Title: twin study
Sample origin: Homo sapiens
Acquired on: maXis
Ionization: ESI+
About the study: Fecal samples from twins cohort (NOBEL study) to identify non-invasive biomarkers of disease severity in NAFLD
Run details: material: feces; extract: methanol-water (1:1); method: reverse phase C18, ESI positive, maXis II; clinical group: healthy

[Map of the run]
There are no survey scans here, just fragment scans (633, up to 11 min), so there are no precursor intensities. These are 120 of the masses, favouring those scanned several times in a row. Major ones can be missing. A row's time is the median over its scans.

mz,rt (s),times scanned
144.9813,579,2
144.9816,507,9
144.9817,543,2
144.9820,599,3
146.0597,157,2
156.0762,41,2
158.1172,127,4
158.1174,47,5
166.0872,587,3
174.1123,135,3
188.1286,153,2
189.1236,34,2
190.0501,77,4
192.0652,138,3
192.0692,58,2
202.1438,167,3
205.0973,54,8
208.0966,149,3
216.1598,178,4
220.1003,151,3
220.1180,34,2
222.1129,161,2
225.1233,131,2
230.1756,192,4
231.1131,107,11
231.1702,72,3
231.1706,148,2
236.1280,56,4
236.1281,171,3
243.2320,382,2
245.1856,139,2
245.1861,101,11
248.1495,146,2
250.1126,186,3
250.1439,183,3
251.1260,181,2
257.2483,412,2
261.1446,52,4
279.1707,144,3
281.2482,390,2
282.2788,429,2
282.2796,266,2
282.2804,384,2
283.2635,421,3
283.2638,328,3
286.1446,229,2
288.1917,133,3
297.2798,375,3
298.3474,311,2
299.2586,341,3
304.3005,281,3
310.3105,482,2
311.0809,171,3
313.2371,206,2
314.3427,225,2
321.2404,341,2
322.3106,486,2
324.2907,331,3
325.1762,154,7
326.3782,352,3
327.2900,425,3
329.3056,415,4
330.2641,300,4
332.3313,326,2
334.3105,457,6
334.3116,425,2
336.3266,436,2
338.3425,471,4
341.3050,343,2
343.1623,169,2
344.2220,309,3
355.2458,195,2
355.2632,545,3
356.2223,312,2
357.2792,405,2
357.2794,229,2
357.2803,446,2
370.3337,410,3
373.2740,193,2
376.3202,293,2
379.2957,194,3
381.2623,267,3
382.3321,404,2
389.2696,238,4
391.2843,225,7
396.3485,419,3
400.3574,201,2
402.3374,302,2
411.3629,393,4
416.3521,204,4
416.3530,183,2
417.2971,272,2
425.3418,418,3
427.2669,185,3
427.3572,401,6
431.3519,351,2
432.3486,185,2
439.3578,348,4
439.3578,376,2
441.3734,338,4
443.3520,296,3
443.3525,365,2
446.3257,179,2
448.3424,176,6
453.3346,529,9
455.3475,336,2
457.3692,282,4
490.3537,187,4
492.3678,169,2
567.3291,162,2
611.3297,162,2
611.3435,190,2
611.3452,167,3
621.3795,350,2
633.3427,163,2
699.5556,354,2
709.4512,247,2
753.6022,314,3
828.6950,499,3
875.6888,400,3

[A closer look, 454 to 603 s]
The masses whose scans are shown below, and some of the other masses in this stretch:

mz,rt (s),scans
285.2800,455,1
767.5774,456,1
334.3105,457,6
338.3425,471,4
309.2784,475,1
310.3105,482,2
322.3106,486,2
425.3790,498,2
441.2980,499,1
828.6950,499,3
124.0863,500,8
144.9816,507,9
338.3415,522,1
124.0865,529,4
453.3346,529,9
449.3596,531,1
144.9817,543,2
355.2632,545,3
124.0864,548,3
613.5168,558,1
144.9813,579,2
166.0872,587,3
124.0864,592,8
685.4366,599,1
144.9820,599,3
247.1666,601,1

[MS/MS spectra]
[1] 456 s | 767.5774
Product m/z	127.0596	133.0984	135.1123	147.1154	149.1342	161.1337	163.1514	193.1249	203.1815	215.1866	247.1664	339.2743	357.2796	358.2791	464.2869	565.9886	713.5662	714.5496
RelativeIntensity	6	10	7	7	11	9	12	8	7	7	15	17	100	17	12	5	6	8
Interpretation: C48H79O7+; most likely C48H78O7 as [M+H]+. No structure assigned. This scan alone may not settle the call. Confidence 0.77.
Ranked candidates for C48H78O7 [M+H]+:
- CC(CCC(=O)OC1CCC2(C)C(C1)CC(O)C1C2CCC2(C)C(C(C)CCC(=O)O)CCC12)C1CCC2C3CC(O)C4CC(O)CCC4(C)C3CCC12C 7%
- CC(CCC(=O)OC1CCC2(C)C(C1)CC(O)C1C2CCC2(C)C(C(C)CCC(=O)O)CCC12)C1CCC2C3C(O)CC4CC(O)CCC4(C)C3CCC12C 6%
- CC(CCC(=O)OC(=O)CCC(C)C1CCC2C3C(O)CC4CC(O)CCC4(C)C3CCC12C)C1CCC2C3C(O)CC4CC(O)CCC4(C)C3CCC12C 4%
- CC(CCC(=O)OC1CCC2(C)C(CCC3C2CC(O)C2(C)C(C(C)CCC(=O)O)CCC32)C1)C1CCC2C3CCC4CC(O)CCC4(C)C3CC(O)C12C 3%
- something else 80%
Peak assignments:
- m/z 147.1154 C11H15+
- m/z 357.2796 C24H37O2+
- m/z 713.5662 C45H77O6+ (loss of C3H2O)

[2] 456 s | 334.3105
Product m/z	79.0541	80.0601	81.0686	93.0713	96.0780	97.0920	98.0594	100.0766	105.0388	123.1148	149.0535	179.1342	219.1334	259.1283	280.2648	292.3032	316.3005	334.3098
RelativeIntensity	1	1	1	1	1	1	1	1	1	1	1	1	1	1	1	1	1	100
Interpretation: Ion formula probably C22H40NO+.

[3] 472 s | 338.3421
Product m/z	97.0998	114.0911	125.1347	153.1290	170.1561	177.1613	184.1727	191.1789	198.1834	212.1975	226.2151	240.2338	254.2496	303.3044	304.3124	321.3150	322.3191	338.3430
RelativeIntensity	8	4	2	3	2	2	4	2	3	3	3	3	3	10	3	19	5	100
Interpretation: Losses from the precursor: NH3 to 321.3150, H2O + NH3 to 303.3044. Small ions: 114.0911 C6H12NO+.

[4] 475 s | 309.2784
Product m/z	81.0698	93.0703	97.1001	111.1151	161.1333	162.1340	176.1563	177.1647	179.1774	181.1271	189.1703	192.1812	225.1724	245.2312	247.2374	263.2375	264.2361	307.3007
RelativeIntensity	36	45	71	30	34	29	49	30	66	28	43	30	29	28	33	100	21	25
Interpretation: Small ions: 97.1001 C7H13+, 93.0703 C7H9+, 81.0698 C6H9+.

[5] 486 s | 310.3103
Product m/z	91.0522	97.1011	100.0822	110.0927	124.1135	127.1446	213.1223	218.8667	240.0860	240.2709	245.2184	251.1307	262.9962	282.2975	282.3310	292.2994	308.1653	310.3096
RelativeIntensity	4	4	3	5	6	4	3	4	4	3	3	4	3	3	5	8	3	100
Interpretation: Ion formula probably C20H40NO+.

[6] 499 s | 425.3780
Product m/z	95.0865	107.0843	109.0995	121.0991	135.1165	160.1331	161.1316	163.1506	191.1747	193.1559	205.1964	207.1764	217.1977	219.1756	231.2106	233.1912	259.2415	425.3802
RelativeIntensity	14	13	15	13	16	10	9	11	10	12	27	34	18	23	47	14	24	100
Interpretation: Small ions: 161.1316 C12H17+, 160.1331 C8H18NO2+, 135.1165 C10H15+.

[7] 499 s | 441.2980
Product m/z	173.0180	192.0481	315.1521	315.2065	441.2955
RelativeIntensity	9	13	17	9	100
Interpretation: Ion formula probably C26H42NaO4+.

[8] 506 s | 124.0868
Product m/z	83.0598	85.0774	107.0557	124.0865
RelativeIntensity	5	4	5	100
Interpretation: Ion formula C6H10N3+; adduct and structure open.

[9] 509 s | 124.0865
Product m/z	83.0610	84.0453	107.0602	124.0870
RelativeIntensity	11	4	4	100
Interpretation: Ion formula C6H10N3+; adduct and structure open. Confidence 1.00.
Peak assignments:
- m/z 83.0610 C4H7N2+ (loss of C2H3N)
- m/z 107.0602 C6H7N2+ (loss of NH3)
- m/z 124.0870 C6H10N3+ precursor

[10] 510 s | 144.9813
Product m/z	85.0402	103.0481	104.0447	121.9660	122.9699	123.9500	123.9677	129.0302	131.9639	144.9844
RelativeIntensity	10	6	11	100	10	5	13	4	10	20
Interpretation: Ion formula probably C2H7ClO3P+. This scan alone may not settle the call. Much of the strong signal is not assigned to this ion.

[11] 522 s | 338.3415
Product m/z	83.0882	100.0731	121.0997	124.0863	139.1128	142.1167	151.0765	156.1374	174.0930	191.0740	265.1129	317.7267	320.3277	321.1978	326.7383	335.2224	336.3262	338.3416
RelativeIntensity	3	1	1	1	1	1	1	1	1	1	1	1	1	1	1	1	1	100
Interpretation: Ion formula probably C22H44NO+.

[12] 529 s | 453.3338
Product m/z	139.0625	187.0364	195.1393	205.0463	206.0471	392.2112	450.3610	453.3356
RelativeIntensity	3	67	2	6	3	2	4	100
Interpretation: Ion formula probably C30H45O3+. This scan alone may not settle the call.

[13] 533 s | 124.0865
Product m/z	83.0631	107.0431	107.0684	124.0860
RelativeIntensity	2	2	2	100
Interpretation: Ion formula C6H10N3+; adduct and structure open. This scan alone may not settle the call.

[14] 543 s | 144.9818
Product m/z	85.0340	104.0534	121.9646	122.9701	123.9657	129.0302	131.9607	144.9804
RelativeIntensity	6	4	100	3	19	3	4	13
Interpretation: Likely inorganic or metal-containing ion. Confidence 0.80.

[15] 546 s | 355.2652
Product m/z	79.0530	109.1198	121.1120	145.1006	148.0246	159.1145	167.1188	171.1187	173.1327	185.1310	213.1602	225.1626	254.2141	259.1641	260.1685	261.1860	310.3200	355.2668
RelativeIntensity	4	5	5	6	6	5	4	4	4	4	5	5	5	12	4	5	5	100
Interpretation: Small ions: 173.1327 C13H17+, 145.1006 C11H13+.

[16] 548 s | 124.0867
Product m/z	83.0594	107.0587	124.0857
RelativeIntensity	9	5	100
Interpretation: Ion formula C6H10N3+; adduct and structure open. Confidence 1.00.
Peak assignments:
- m/z 83.0594 C4H7N2+ (loss of C2H3N)
- m/z 124.0857 C6H10N3+ precursor

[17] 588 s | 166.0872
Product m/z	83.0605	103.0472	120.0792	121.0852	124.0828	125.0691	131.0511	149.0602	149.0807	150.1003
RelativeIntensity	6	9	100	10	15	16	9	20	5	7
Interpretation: Losses from the precursor: NH3 to 149.0602.

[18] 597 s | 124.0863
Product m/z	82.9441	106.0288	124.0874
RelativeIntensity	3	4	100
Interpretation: Ion formula probably C6H10N3+. This scan alone may not settle the call.

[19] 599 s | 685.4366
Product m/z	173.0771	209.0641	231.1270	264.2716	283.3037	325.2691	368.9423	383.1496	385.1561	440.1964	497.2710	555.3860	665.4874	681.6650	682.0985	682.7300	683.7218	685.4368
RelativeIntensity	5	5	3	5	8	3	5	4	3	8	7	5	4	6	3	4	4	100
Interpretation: Ion formula probably C42H63NaO4P+. Another ion of the same compound would help confirm this.

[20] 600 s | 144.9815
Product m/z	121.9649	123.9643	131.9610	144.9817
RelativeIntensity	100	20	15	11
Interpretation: Likely inorganic or metal-containing ion. Confidence 0.80.

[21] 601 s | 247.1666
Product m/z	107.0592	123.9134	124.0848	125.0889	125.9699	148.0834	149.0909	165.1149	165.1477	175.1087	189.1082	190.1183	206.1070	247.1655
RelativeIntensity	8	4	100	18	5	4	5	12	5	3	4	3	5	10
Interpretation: Ion formula probably C12H19N6+. This scan alone may not settle the call. Much of the strong signal is not assigned to this ion.

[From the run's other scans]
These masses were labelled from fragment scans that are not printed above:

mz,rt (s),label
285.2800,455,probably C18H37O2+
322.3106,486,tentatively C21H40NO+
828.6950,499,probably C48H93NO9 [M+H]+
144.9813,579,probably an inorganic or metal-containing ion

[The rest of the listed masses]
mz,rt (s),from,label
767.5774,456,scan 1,probably C48H78O7 [M+H]+
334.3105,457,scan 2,tentatively C22H40NO+
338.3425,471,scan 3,no label
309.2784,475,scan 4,no label
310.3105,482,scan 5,tentatively C20H40NO+
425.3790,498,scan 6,no label
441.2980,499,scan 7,tentatively C26H42NaO4+
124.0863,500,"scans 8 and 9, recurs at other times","probably C6H10N3+ (perhaps background, or a peak's tail)"
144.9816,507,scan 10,tentatively C2H7ClO3P+ (the spectrum may be mixed)
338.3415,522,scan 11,tentatively C22H44NO+
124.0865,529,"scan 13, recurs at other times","probably C6H10N3+ (perhaps background, or a peak's tail)"
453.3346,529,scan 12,tentatively C30H45O3+
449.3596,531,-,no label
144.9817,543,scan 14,probably an inorganic or metal-containing ion
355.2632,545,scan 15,no label
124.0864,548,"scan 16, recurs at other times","C6H10N3+ (perhaps background, or a peak's tail)"
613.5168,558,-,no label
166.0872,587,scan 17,no label
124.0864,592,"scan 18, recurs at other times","tentatively C6H10N3+ (perhaps background, or a peak's tail)"
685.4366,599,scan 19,tentatively C42H63NaO4P+
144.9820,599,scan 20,probably an inorganic or metal-containing ion
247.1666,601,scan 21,tentatively C12H19N6+ (the spectrum may be mixed)